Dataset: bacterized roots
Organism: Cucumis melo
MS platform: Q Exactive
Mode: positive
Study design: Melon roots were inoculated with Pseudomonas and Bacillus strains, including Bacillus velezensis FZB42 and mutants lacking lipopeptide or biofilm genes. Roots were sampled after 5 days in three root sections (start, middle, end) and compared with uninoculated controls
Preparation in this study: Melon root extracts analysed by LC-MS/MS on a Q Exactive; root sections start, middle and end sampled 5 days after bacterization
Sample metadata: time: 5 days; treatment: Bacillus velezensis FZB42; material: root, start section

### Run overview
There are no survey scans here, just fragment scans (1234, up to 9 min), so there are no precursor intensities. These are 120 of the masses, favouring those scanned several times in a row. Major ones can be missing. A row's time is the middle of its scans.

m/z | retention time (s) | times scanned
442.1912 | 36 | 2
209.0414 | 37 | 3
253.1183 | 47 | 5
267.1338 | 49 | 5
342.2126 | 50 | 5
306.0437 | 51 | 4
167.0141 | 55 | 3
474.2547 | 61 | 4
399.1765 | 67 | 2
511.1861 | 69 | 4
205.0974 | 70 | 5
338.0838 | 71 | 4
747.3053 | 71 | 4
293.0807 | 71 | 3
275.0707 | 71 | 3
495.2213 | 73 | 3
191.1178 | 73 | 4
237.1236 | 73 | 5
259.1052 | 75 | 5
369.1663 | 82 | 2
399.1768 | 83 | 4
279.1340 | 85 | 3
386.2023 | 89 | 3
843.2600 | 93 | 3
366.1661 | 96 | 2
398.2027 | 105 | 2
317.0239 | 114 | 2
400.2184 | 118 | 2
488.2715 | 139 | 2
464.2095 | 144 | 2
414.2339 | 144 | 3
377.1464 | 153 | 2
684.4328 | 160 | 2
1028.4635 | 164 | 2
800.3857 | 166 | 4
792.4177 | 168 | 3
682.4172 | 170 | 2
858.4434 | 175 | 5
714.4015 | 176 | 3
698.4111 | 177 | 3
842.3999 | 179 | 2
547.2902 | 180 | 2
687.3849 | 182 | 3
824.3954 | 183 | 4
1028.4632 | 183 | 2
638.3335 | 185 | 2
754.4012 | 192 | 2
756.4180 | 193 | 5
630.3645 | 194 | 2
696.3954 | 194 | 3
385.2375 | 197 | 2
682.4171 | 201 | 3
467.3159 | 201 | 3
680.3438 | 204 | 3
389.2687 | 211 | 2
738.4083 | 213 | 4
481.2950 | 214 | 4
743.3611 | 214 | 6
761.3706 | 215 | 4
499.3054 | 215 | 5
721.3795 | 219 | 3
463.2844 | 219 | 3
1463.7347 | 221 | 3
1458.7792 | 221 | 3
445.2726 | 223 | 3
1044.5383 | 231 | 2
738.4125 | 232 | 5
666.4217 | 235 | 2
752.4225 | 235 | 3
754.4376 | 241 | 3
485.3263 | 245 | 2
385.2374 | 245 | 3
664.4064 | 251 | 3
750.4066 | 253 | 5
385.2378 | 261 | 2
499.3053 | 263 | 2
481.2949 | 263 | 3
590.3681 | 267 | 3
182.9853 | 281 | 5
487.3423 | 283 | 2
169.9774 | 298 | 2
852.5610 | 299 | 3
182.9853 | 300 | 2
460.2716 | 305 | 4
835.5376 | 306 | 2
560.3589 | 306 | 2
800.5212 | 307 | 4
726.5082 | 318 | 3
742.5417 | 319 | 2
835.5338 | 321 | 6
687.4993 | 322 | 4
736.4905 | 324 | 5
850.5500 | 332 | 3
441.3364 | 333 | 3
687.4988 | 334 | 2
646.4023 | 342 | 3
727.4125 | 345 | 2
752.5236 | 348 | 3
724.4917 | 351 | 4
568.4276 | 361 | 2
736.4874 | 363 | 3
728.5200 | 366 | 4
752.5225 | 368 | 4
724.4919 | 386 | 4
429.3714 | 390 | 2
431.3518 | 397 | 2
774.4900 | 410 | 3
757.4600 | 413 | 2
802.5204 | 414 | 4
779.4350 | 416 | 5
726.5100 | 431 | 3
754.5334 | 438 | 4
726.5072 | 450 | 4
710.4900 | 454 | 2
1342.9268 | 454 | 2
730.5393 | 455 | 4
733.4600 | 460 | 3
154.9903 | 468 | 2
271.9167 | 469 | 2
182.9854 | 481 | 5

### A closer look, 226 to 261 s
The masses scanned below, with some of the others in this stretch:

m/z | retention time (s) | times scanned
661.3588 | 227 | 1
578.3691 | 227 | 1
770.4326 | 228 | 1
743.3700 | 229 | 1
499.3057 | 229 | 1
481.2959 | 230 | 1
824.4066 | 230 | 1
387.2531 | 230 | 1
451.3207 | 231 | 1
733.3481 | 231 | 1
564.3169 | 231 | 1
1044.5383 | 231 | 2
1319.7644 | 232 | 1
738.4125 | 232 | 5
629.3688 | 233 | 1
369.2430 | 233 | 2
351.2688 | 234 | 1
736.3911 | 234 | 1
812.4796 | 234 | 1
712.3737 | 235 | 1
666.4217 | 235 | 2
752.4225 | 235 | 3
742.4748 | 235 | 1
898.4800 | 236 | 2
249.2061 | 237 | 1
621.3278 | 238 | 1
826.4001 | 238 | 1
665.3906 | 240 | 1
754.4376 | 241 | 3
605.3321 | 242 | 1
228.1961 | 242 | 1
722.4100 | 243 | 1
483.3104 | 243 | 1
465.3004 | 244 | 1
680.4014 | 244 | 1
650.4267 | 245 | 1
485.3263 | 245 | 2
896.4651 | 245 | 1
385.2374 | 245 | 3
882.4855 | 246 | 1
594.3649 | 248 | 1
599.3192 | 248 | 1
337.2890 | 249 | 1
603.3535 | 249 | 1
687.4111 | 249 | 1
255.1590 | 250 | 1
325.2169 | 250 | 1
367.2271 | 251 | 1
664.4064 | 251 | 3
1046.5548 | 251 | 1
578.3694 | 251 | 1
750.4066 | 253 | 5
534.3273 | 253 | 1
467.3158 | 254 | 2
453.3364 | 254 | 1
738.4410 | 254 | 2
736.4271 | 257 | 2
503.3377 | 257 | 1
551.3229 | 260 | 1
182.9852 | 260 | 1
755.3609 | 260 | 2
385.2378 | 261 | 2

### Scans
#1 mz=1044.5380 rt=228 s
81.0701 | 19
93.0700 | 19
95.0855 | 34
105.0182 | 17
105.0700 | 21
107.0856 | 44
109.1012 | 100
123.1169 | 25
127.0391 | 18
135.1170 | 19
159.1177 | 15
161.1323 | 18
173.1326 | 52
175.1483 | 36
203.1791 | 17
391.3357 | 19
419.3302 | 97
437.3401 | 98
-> Tentative composition C51H82NO21+. Confidence 0.55.
Assigned peaks:
  81.0701: C6H9+
  93.0700: C7H9+
  95.0855: C7H11+
  105.0182: C3H5O4+
  105.0700: C8H9+
  107.0856: C8H11+
  109.1012: C8H13+
  123.1169: C9H15+
  127.0391: C6H7O3+
  135.1170: C10H15+
  159.1177: C12H15+
  161.1323: C12H17+
  173.1326: C13H17+
  175.1483: C13H19+
  203.1791: C15H23+
  391.3357: C29H43+
  419.3302: C30H43O+
  437.3401: C30H45O2+

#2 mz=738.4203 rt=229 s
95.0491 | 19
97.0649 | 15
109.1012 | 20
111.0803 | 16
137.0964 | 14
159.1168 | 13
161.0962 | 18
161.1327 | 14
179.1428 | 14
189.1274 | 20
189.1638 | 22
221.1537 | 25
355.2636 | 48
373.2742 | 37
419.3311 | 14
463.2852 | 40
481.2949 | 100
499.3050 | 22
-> Small ions: 161.1327 C12H17+, 159.1168 C12H15+, 137.0964 C9H13O+, 111.0803 C7H11O+, 109.1012 C8H13+, 97.0649 C6H9O+, 95.0491 C6H7O+. Formula candidates: C42H60NO10+ 0.22. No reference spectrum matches.

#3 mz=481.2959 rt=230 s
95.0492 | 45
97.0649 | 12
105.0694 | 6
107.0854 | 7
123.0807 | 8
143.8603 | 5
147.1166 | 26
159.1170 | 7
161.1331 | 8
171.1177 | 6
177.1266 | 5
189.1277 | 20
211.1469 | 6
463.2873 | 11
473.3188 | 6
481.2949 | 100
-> Composition C30H41O5+; not identified further. Confidence 1.00. Likely class: Steroids and steroid derivatives.
Assigned peaks:
  95.0492: C6H7O+
  97.0649: C6H9O+
  105.0694: C8H9+
  107.0854: C8H11+
  123.0807: C8H11O+
  147.1166: C11H15+
  159.1170: C12H15+
  161.1331: C12H17+
  171.1177: C13H15+
  177.1266: C12H17O+
  189.1277: C13H17O+
  481.2949: precursor
Ranked candidates:
  C=C(C)C=CC(=O)C(C)(O)C1C(O)CC2(C)C3CC=C4C(CC(O)C(=O)C4(C)C)C3(C)C(=O)CC12C as [M+H-H2O]+ 0.15
  Cucurbitacin D, CC(C)(O)C=CC(=O)C(C)(O)C1C(O)CC2(C)C3CC=C4C(CC(O)C(=O)C4(C)C)C3(C)C(=O)CC12C as [M+H-2H2O]+ 0.08
  not listed 0.77

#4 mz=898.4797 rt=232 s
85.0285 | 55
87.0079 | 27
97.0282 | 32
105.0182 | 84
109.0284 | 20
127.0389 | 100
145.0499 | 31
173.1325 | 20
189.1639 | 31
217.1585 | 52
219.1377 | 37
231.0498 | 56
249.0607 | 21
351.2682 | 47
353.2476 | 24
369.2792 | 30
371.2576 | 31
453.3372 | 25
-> Likely formula C45H68O17 ([M+NH4]+, ion C45H72NO17+). Confidence 0.82.
Assigned peaks:
  85.0285: C4H5O2+
  87.0079: C3H3O3+
  97.0282: C5H5O2+
  105.0182: C3H5O4+
  109.0284: C6H5O2+
  127.0389: C6H7O3+
  145.0499: C6H9O4+
  173.1325: C13H17+
  189.1639: C14H21+
  217.1585: C15H21O+
  219.1377: C14H19O2+
  231.0498: C9H11O7+
  249.0607: C9H13O8+
  351.2682: C25H35O+
  353.2476: C24H33O2+
  369.2792: C25H37O2+
  371.2576: C24H35O3+
  453.3372: C30H45O3+

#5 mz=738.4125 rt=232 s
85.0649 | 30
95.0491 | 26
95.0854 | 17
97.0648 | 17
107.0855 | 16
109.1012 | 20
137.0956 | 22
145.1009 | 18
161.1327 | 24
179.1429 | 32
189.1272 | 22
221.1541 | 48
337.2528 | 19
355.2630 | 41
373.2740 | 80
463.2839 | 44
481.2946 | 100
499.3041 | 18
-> Small ions: 161.1327 C12H17+, 145.1009 C11H13+, 109.1012 C8H13+, 107.0855 C8H11+, 97.0648 C6H9O+, 95.0854 C7H11+, 95.0491 C6H7O+, 85.0649 C5H9O+. No formula scored well. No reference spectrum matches.

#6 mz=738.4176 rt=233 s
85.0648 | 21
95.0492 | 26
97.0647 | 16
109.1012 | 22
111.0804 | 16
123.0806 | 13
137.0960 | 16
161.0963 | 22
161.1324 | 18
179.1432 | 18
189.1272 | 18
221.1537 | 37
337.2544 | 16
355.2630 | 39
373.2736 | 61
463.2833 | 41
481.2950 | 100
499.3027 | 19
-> Small ions: 161.1324 C12H17+, 137.0960 C9H13O+, 123.0806 C8H11O+, 111.0804 C7H11O+, 109.1012 C8H13+, 97.0647 C6H9O+, 95.0492 C6H7O+, 85.0648 C5H9O+. Formula candidates: C35H65NO13P+ 0.11. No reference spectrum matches.

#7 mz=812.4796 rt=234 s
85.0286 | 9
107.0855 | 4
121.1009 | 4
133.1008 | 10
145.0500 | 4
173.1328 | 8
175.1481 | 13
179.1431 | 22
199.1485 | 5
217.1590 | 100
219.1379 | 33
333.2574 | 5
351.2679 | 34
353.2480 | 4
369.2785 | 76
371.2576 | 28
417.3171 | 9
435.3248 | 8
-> Likely formula C42H66O14 ([M+NH4]+, ion C42H70NO14+). Confidence 0.78.
Assigned peaks:
  85.0286: C4H5O2+
  107.0855: C8H11+
  133.1008: C10H13+
  173.1328: C13H17+
  175.1481: C13H19+
  179.1431: C12H19O+
  199.1485: C15H19+
  217.1590: C15H21O+
  219.1379: C14H19O2+
  333.2574: C25H33+
  351.2679: C25H35O+
  353.2480: C24H33O2+
  369.2785: C25H37O2+
  371.2576: C24H35O3+
  417.3171: C30H41O+
  435.3248: C30H43O2+

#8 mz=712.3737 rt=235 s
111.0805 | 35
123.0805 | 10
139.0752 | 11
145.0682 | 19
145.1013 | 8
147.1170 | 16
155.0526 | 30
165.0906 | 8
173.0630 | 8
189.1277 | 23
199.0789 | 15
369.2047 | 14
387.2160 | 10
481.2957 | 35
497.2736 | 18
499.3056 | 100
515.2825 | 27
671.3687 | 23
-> Tentative composition C36H58NO11S+. Confidence 0.80.
Assigned peaks:
  111.0805: C7H11O+
  123.0805: C8H11O+
  139.0752: C8H11O2+
  145.0682: C7H13OS+
  145.1013: C11H13+
  147.1170: C11H15+
  155.0526: C8H11OS+
  165.0906: C10H13O2+
  173.0630: C8H13O2S+
  189.1277: C13H17O+
  199.0789: C10H15O2S+
  369.2047: C23H29O4+
  387.2160: C23H31O5+
  481.2957: C30H41O5+
  497.2736: C26H41O9+
  499.3056: C30H43O6+
  515.2825: C30H43O5S+
  671.3687: C34H57NO10S+•

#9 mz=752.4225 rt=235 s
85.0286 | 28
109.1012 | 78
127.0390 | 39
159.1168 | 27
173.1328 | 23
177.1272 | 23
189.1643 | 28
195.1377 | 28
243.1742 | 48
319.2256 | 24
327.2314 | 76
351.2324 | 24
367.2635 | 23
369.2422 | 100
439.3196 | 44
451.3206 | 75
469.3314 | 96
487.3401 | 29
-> Likely formula C39H58O13 ([M+NH4]+, ion C39H62NO13+). Confidence 0.85. Likely class: Steroids and steroid derivatives. A better scan would help confirm this.
Assigned peaks:
  85.0286: C4H5O2+
  109.1012: C8H13+
  127.0390: C6H7O3+
  159.1168: C12H15+
  173.1328: C13H17+
  177.1272: C12H17O+
  189.1643: C14H21+
  195.1377: C12H19O2+
  243.1742: C17H23O+
  319.2256: C20H31O3+
  327.2314: C22H31O2+
  351.2324: C24H31O2+
  367.2635: C25H35O2+
  369.2422: C24H33O3+
  439.3196: C29H43O3+
  451.3206: C30H43O3+
  469.3314: C30H45O4+
  487.3401: C30H47O5+

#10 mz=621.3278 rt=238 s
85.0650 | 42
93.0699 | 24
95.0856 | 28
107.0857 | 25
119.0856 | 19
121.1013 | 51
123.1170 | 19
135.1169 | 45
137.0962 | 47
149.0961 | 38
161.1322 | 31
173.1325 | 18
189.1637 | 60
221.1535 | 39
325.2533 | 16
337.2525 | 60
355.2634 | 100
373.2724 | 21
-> Tentative composition C33H49O11+. Confidence 0.80.
Assigned peaks:
  85.0650: C5H9O+
  93.0699: C7H9+
  95.0856: C7H11+
  107.0857: C8H11+
  119.0856: C9H11+
  123.1170: C9H15+
  135.1169: C10H15+
  137.0962: C9H13O+
  149.0961: C10H13O+
  161.1322: C12H17+
  173.1325: C13H17+
  189.1637: C14H21+
  221.1535: C14H21O2+
  325.2533: C23H33O+
  337.2525: C24H33O+
  355.2634: C24H35O2+
  373.2724: C24H37O3+

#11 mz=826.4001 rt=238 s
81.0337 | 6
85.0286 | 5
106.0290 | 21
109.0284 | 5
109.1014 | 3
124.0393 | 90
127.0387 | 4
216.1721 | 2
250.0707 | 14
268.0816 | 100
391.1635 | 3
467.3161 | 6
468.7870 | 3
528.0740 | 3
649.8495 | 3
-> Likely formula C44H59NO14 ([M+H]+, ion C44H60NO14+). Confidence 0.78.
Assigned peaks:
  81.0337: C5H5O+
  85.0286: C4H5O2+
  106.0290: C6H4NO+
  109.0284: C6H5O2+
  124.0393: C6H6NO2+
  250.0707: C12H12NO5+
  268.0816: C12H14NO6+
  467.3161: C30H43O4+
Ranked candidates for C44H59NO14 [M+H]+:
  CC(=O)OC(C)(C)C=CC(=O)C(C)(O)C1C(O)CC2(C)C3CC=C4C(CC(OC5OC(COC(=O)c6cccnc6)C(O)C(O)C5O)C(=O)C4(C)C)C3(C)C(=O)CC12C (in silico) 0.21
  not listed 0.79

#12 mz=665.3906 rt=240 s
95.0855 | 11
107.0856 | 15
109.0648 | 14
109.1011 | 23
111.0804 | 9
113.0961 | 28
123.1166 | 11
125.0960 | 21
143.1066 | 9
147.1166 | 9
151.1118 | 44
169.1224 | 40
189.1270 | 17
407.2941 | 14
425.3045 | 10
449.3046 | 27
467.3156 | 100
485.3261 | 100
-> Tentatively C=C(C)CCC(=O)C(C)(O)C1C(O)CC2(C)C3CC=C4C(CC(O)C(OC5OC(CO)C(O)C(O)C5O)C4(C)C)C3(C)C(=O)CC12C or a related isomer (C36H56O11, [M+H]+). Confidence 0.51. Likely class: Steroids and steroid derivatives.
Assigned peaks:
  95.0855: C7H11+
  107.0856: C8H11+
  109.0648: C7H9O+
  109.1011: C8H13+
  111.0804: C7H11O+
  113.0961: C7H13O+
  123.1166: C9H15+
  125.0960: C8H13O+
  143.1066: C8H15O2+
  147.1166: C11H15+
  151.1118: C10H15O+
  169.1224: C10H17O2+
  189.1270: C13H17O+
  407.2941: C28H39O2+
  425.3045: C28H41O3+
  467.3156: C30H43O4+
  485.3261: C30H45O5+

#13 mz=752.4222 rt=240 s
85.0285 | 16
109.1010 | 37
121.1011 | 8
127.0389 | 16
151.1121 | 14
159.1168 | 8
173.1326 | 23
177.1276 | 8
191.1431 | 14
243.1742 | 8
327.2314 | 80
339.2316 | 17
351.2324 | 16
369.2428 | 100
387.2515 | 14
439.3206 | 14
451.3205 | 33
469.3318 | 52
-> Likely formula C39H58O13 ([M+NH4]+, ion C39H62NO13+). A better scan would help confirm this. Confidence 0.82.
Assigned peaks:
  85.0285: C4H5O2+
  109.1010: C8H13+
  127.0389: C6H7O3+
  151.1121: C10H15O+
  159.1168: C12H15+
  173.1326: C13H17+
  177.1276: C12H17O+
  191.1431: C13H19O+
  243.1742: C17H23O+
  327.2314: C22H31O2+
  339.2316: C23H31O2+
  351.2324: C24H31O2+
  369.2428: C24H33O3+
  387.2515: C24H35O4+
  439.3206: C29H43O3+
  451.3205: C30H43O3+
  469.3318: C30H45O4+

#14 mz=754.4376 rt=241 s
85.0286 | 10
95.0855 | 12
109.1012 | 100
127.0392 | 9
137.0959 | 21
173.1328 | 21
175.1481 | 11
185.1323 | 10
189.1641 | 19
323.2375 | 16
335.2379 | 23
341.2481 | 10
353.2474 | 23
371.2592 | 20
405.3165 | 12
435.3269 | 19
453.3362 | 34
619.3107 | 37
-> Likely formula C39H60O13 ([M+NH4]+, ion C39H64NO13+). Confidence 0.78.
Assigned peaks:
  85.0286: C4H5O2+
  95.0855: C7H11+
  109.1012: C8H13+
  127.0392: C6H7O3+
  137.0959: C9H13O+
  173.1328: C13H17+
  175.1481: C13H19+
  185.1323: C14H17+
  189.1641: C14H21+
  323.2375: C23H31O+
  335.2379: C24H31O+
  341.2481: C23H33O2+
  353.2474: C24H33O2+
  371.2592: C24H35O3+
  405.3165: C29H41O+
  435.3269: C30H43O2+
  453.3362: C30H45O3+

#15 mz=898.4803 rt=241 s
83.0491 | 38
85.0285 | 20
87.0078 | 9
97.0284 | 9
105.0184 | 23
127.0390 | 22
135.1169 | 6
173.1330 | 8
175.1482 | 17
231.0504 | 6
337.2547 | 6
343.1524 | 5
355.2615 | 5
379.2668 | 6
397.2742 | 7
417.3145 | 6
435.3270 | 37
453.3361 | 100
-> Likely formula C45H68O17 ([M+NH4]+, ion C45H72NO17+). Confidence 0.81.
Assigned peaks:
  83.0491: C5H7O+
  85.0285: C4H5O2+
  87.0078: C3H3O3+
  97.0284: C5H5O2+
  105.0184: C3H5O4+
  127.0390: C6H7O3+
  135.1169: C10H15+
  173.1330: C13H17+
  175.1482: C13H19+
  231.0504: C9H11O7+
  355.2615: C24H35O2+
  397.2742: C26H37O3+
  417.3145: C30H41O+
  435.3270: C30H43O2+
  453.3361: C30H45O3+

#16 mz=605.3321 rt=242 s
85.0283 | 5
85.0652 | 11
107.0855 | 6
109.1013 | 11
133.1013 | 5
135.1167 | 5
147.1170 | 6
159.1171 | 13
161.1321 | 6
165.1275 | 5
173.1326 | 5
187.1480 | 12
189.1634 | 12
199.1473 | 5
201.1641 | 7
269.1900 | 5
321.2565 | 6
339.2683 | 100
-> Formula candidates: C33H49O10+ 0.75. Top candidate: [M+H]+ of C33H48O10. Under C33H49O10+: peaks explained: 339.2683 C24H35O+, 321.2565 C24H33+, 269.1900 C19H25O+, 201.1641 C15H21+, 199.1473 C15H19+, 189.1634 C14H21+, 187.1480 C14H19+, 173.1326 C13H17+, 165.1275 C11H17O+, 161.1321 C12H17+, 159.1171 C12H15+, 147.1170 C11H15+, 135.1167 C10H15+, 133.1013 C10H13+, 109.1013 C8H13+, 107.0855 C8H11+, 85.0652 C5H9O+, 85.0283 C4H5O2+. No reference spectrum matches.

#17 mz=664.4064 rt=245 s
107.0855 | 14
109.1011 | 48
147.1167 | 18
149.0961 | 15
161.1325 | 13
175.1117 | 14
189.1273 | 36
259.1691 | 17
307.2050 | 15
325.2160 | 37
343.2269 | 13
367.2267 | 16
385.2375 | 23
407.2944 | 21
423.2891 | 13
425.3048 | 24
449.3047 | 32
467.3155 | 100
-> Likely formula C36H54O10 ([M+NH4]+, ion C36H58NO10+). Confidence 0.89. Likely class: Steroids and steroid derivatives.
Assigned peaks:
  107.0855: C8H11+
  109.1011: C8H13+
  147.1167: C11H15+
  149.0961: C10H13O+
  161.1325: C12H17+
  175.1117: C12H15O+
  189.1273: C13H17O+
  259.1691: C17H23O2+
  307.2050: C22H27O+
  325.2160: C22H29O2+
  343.2269: C22H31O3+
  367.2267: C24H31O3+
  385.2375: C24H33O4+
  407.2944: C28H39O2+
  423.2891: C28H39O3+
  425.3048: C28H41O3+
  467.3155: C30H43O4+
Ranked candidates for C36H54O10 [M+NH4]+:
  CC(C)=CC1CC(C)(O)C2C(CC3(C)C4CC=C5C(CC(OC6OC(CO)C(O)C(O)C6O)C(=O)C5(C)C)C4(C)C(=O)CC23C)O1 (in silico) 0.12
  not listed 0.88

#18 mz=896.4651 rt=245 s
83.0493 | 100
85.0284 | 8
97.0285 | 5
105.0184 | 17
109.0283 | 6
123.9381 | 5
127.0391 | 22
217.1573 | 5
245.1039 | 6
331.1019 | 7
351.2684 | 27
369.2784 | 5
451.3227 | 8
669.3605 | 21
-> Small ions: 127.0391 C6H7O3+, 109.0283 C6H5O2+, 105.0184 C3H5O4+, 97.0285 C5H5O2+, 85.0284 C4H5O2+, 83.0493 C5H7O+. No formula scored well. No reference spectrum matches.

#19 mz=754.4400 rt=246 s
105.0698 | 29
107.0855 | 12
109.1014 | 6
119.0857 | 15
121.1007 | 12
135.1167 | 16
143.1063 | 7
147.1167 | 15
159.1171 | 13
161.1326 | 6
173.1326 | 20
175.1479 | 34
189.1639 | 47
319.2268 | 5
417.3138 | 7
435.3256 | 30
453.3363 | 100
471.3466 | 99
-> Tentative composition C39H64NO13+. Confidence 0.50.
Assigned peaks:
  105.0698: C8H9+
  107.0855: C8H11+
  109.1014: C8H13+
  119.0857: C9H11+
  135.1167: C10H15+
  143.1063: C8H15O2+
  147.1167: C11H15+
  159.1171: C12H15+
  161.1326: C12H17+
  173.1326: C13H17+
  175.1479: C13H19+
  189.1639: C14H21+
  319.2268: C20H31O3+
  435.3256: C30H43O2+
  453.3363: C30H45O3+
  471.3466: C30H47O4+

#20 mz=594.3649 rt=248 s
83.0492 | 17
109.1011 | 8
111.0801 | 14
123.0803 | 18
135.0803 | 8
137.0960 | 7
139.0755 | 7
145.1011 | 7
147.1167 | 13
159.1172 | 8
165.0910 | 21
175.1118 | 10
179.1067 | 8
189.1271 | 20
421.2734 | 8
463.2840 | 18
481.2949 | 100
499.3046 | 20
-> Likely formula C32H48O9 ([M+NH4]+, ion C32H52NO9+). Confidence 0.97. Likely class: Steroids and steroid derivatives.
Assigned peaks:
  83.0492: C5H7O+
  109.1011: C8H13+
  111.0801: C7H11O+
  123.0803: C8H11O+
  135.0803: C9H11O+
  137.0960: C9H13O+
  139.0755: C8H11O2+
  145.1011: C11H13+
  147.1167: C11H15+
  159.1172: C12H15+
  165.0910: C10H13O2+
  175.1118: C12H15O+
  179.1067: C11H15O2+
  189.1271: C13H17O+
  463.2840: C30H39O4+
  481.2949: C30H41O5+
  499.3046: C30H43O6+
Ranked candidates for C32H48O9 [M+NH4]+:
  CC(=O)OC(C)(C)C=CC(=O)C(C)(O)C1C(O)CC2(C)C3C(O)C=C4C(CC(O)C(O)C4(C)C)C3(C)C(=O)CC12C 0.28
  CC(=O)OC1C(C(C)(O)C(=O)C=CC(C)(C)O)C2(C)CC(=O)C3(C)C4CC(O)C(O)C(C)(C)C4=CCC3C2(C)C1O 0.04
  not listed 0.68

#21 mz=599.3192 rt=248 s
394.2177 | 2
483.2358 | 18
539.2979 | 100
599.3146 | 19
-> Appears at about the same time as scan 20, and together they fit one molecule, C32H48O9, as [M+NH4]+ there and [M+Na]+ here. [M+Na]+ of C32H48O9, probably Oleandrin, COC1CC(OC2CCC3(C)C(CCC4C3CCC3(C)C(C5=CC(=O)OC5)C(OC(C)=O)CC43O)C2)OC(C)C1O. Confidence 0.75. Likely class: Steroids and steroid derivatives.
Assigned peaks:
  483.2358: C26H36NaO7+
  539.2979: C30H44NaO7+ loss of C2H4O2
  599.3146: precursor
Ranked candidates for C32H48O9 [M+Na]+:
  Oleandrin, COC1CC(OC2CCC3(C)C(CCC4C3CCC3(C)C(C5=CC(=O)OC5)C(OC(C)=O)CC43O)C2)OC(C)C1O 0.75
  CC(=O)OC(C)(C)C=CC(=O)C(C)(O)C1C(O)CC2(C)C3C(O)C=C4C(CC(O)C(O)C4(C)C)C3(C)C(=O)CC12C 0.07
  not listed 0.18

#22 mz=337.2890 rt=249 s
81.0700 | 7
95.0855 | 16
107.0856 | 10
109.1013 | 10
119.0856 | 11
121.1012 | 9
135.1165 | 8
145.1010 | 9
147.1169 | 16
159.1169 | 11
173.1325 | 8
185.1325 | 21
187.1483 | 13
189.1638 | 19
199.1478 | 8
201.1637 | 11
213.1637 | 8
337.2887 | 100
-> Tentative composition C25H37+. Confidence 0.53.
Assigned peaks:
  81.0700: C6H9+
  95.0855: C7H11+
  107.0856: C8H11+
  109.1013: C8H13+
  119.0856: C9H11+
  135.1165: C10H15+
  145.1010: C11H13+
  147.1169: C11H15+
  159.1169: C12H15+
  173.1325: C13H17+
  185.1325: C14H17+
  187.1483: C14H19+
  189.1638: C14H21+
  199.1478: C15H19+
  201.1637: C15H21+
  213.1637: C16H21+
  337.2887: precursor

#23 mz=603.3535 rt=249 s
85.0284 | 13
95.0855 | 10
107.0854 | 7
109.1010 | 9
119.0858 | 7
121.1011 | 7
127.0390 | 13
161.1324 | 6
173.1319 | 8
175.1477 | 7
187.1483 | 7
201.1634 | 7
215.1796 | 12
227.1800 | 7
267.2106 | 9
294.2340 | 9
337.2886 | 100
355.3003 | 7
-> Formula candidates: C34H51O9+ 0.76. Top candidate: [M+H]+ of C34H50O9. Under C34H51O9+: peaks explained: 355.3003 C25H39O+, 337.2886 C25H37+, 267.2106 C20H27+, 227.1800 C17H23+, 215.1796 C16H23+, 201.1634 C15H21+, 187.1483 C14H19+, 175.1477 C13H19+, 173.1319 C13H17+, 161.1324 C12H17+, 127.0390 C6H7O3+, 119.0858 C9H11+, 109.1010 C8H13+, 107.0854 C8H11+, 95.0855 C7H11+, 85.0284 C4H5O2+. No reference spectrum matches.

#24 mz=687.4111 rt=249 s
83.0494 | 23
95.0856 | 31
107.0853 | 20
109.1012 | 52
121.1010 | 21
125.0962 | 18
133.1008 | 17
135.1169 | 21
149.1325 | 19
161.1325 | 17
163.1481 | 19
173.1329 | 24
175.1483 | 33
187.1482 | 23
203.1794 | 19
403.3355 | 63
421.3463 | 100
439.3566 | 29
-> Composition C39H59O10+; not identified further. Confidence 0.94.
Assigned peaks:
  83.0494: C5H7O+
  95.0856: C7H11+
  107.0853: C8H11+
  109.1012: C8H13+
  125.0962: C8H13O+
  133.1008: C10H13+
  135.1169: C10H15+
  149.1325: C11H17+
  161.1325: C12H17+
  163.1481: C12H19+
  173.1329: C13H17+
  175.1483: C13H19+
  187.1482: C14H19+
  203.1794: C15H23+
  403.3355: C30H43+
  421.3463: C30H45O+
  439.3566: C30H47O2+

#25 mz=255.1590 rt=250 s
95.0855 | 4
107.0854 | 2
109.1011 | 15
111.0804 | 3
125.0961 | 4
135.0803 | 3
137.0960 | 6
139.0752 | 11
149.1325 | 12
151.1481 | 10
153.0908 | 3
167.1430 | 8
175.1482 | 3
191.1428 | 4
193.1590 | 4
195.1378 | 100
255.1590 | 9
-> Composition C14H23O4+; not identified further. Confidence 0.99.
Assigned peaks:
  109.1011: C8H13+
  125.0961: C8H13O+
  137.0960: C9H13O+
  139.0752: C8H11O2+
  149.1325: C11H17+
  151.1481: C11H19+
  167.1430: C11H19O+ loss of C3H4O3
  191.1428: C13H19O+ loss of CH2O2 + H2O
  195.1378: C12H19O2+ loss of C2H4O2
  255.1590: precursor

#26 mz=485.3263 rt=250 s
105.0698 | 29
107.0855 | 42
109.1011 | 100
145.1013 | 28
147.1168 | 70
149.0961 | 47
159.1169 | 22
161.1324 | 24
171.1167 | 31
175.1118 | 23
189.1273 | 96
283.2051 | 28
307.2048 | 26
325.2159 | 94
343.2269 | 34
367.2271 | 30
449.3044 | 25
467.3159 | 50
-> Composition C30H45O5+; not identified further. Confidence 1.00. Likely class: Steroids and steroid derivatives.
Assigned peaks:
  105.0698: C8H9+
  107.0855: C8H11+
  109.1011: C8H13+
  145.1013: C11H13+
  147.1168: C11H15+
  149.0961: C10H13O+
  159.1169: C12H15+
  161.1324: C12H17+
  171.1167: C13H15+
  175.1118: C12H15O+
  189.1273: C13H17O+
  283.2051: C20H27O+
  307.2048: C22H27O+
  325.2159: C22H29O2+
  343.2269: C22H31O3+
  367.2271: C24H31O3+
  449.3044: C30H41O3+ loss of 2 H2O
  467.3159: C30H43O4+ loss of H2O

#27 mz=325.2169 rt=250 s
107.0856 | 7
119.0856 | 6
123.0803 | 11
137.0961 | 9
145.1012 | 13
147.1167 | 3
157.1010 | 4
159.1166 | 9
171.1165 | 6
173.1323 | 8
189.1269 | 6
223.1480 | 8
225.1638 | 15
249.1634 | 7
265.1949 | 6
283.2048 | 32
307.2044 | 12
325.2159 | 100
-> Composition C22H29O2+; not identified further. Confidence 1.00. Likely class: Steroids and steroid derivatives. May be an in-source fragment.
Assigned peaks:
  107.0856: C8H11+
  119.0856: C9H11+
  123.0803: C8H11O+
  137.0961: C9H13O+
  145.1012: C11H13+
  147.1167: C11H15+
  157.1010: C12H13+
  159.1166: C12H15+
  171.1165: C13H15+
  173.1323: C13H17+
  189.1269: C13H17O+
  223.1480: C17H19+
  225.1638: C17H21+
  249.1634: C19H21+ loss of C3H8O2
  265.1949: C20H25+ loss of C2H4O2
  283.2048: C20H27O+ loss of C2H2O
  307.2044: C22H27O+ loss of H2O
  325.2159: precursor

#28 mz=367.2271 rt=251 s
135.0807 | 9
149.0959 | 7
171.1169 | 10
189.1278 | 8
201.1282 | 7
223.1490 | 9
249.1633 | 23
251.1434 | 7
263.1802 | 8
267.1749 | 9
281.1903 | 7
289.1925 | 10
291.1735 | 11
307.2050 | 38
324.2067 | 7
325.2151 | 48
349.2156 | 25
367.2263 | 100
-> Tentative composition C24H31O3+. May be an in-source fragment. Confidence 0.80.
Assigned peaks:
  135.0807: C9H11O+
  149.0959: C10H13O+
  171.1169: C13H15+
  189.1278: C13H17O+
  201.1282: C14H17O+
  223.1490: C17H19+
  249.1633: C19H21+
  251.1434: C18H19O+
  263.1802: C20H23+
  267.1749: C19H23O+
  281.1903: C20H25O+ loss of C4H6O2
  291.1735: C21H23O+ loss of C3H8O2
  307.2050: C22H27O+ loss of C2H4O2
  325.2151: C22H29O2+ loss of C2H2O
  349.2156: C24H29O2+ loss of H2O
  367.2263: precursor

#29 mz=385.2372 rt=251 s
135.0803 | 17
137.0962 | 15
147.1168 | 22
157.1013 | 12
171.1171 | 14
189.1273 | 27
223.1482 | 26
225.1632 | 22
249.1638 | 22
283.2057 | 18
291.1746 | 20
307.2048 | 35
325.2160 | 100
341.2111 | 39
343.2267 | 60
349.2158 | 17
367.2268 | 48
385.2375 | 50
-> Composition C24H33O4+; not identified further. Confidence 1.00. Likely class: Steroids and steroid derivatives. May be an in-source fragment.
Assigned peaks:
  135.0803: C9H11O+
  137.0962: C9H13O+
  147.1168: C11H15+
  157.1013: C12H13+
  171.1171: C13H15+
  189.1273: C13H17O+
  223.1482: C17H19+
  225.1632: C17H21+
  249.1638: C19H21+
  283.2057: C20H27O+
  291.1746: C21H23O+
  307.2048: C22H27O+ loss of C2H6O3
  325.2160: C22H29O2+ loss of C2H4O2
  341.2111: C22H29O3+ loss of C2H4O
  343.2267: C22H31O3+ loss of C2H2O
  349.2158: C24H29O2+ loss of 2 H2O
  367.2268: C24H31O3+ loss of H2O
  385.2375: precursor

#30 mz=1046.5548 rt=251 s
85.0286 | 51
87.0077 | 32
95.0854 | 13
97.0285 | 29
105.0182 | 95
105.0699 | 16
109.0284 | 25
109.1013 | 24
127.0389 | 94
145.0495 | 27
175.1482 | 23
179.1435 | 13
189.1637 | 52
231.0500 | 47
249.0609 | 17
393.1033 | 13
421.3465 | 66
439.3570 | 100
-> Likely formula C51H80O21 ([M+NH4]+, ion C51H84NO21+). Confidence 0.99.
Assigned peaks:
  85.0286: C4H5O2+
  87.0077: C3H3O3+
  95.0854: C7H11+
  97.0285: C5H5O2+
  105.0182: C3H5O4+
  105.0699: C8H9+
  109.0284: C6H5O2+
  109.1013: C8H13+
  127.0389: C6H7O3+
  145.0495: C6H9O4+
  175.1482: C13H19+
  179.1435: C12H19O+
  189.1637: C14H21+
  231.0500: C9H11O7+
  249.0609: C9H13O8+
  393.1033: C15H21O12+
  421.3465: C30H45O+
  439.3570: C30H47O2+

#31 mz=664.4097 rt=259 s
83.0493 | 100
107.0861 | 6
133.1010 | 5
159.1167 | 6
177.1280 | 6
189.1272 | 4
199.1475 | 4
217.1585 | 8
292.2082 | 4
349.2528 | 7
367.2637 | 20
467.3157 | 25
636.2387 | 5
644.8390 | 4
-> Tentative composition C36H58NO10+. Confidence 0.70.
Assigned peaks:
  83.0493: C5H7O+
  107.0861: C8H11+
  133.1010: C10H13+
  159.1167: C12H15+
  177.1280: C12H17O+
  189.1272: C13H17O+
  199.1475: C15H19+
  217.1585: C15H21O+
  349.2528: C25H33O+
  367.2637: C25H35O2+
  467.3157: C30H43O4+

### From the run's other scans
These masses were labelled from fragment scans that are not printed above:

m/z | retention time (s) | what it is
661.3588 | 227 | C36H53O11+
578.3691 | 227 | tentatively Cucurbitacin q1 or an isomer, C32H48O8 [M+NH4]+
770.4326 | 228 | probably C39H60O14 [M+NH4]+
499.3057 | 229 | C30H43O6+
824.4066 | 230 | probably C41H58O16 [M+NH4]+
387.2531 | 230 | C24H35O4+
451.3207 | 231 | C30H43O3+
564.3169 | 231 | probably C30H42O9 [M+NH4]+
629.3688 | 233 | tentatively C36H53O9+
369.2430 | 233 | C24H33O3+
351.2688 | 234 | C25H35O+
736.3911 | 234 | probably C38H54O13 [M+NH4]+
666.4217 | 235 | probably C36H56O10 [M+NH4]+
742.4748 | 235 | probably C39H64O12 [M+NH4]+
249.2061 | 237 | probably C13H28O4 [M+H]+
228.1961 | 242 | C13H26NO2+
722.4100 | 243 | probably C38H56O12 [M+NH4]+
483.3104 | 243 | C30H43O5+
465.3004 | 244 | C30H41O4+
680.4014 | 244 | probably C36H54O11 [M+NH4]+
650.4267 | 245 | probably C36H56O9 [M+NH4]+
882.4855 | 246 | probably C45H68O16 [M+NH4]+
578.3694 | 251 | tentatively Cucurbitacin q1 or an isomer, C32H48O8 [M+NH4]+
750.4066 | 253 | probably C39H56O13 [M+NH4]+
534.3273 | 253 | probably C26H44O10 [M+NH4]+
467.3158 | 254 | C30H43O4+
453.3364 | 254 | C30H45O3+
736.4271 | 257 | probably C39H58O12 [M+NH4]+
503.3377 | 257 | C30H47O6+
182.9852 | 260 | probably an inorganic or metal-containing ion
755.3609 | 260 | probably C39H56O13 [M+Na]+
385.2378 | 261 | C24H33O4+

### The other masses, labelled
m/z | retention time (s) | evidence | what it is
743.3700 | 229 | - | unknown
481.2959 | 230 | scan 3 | C30H41O5+
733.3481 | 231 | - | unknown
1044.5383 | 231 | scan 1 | tentatively C51H82NO21+
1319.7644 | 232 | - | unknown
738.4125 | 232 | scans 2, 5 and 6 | unknown
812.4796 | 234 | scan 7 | probably C42H66O14 [M+NH4]+
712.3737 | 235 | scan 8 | tentatively C36H58NO11S+
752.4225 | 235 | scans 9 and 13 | probably C39H58O13 [M+NH4]+
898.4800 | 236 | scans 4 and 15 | probably C45H68O17 [M+NH4]+
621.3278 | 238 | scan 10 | tentatively C33H49O11+
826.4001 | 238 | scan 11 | probably C44H59NO14 [M+H]+
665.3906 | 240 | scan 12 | tentatively C=C(C)CCC(=O)C(C)(O)C1C(O)CC2(C)C3CC=C4C(CC(O)C(OC5OC(CO)C(O)C(O)C5O)C4(C)C)C3(C)C(=O)CC12C or an isomer, C36H56O11 [M+H]+
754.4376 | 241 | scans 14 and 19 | probably C39H60O13 [M+NH4]+
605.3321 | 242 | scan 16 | unknown
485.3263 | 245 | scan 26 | C30H45O5+
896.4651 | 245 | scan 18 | unknown
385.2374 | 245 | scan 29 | C24H33O4+
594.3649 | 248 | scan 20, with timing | probably [M+NH4]+ of the molecule that gives 599.3192 (likely Oleandrin)
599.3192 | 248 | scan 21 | likely Oleandrin, C32H48O9 [M+Na]+
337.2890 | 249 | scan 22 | tentatively C25H37+
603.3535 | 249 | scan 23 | unknown
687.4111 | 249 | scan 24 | C39H59O10+
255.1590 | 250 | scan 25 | C14H23O4+
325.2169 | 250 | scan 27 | C22H29O2+
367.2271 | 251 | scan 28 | tentatively C24H31O3+
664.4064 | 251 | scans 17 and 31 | probably C36H54O10 [M+NH4]+
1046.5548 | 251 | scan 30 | probably C51H80O21 [M+NH4]+
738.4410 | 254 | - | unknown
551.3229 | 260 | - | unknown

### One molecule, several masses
- At 248 s, 2 masses probably come from one molecule, likely Oleandrin (C32H48O9): 599.3192 [M+Na]+ and 594.3649 [M+NH4]+.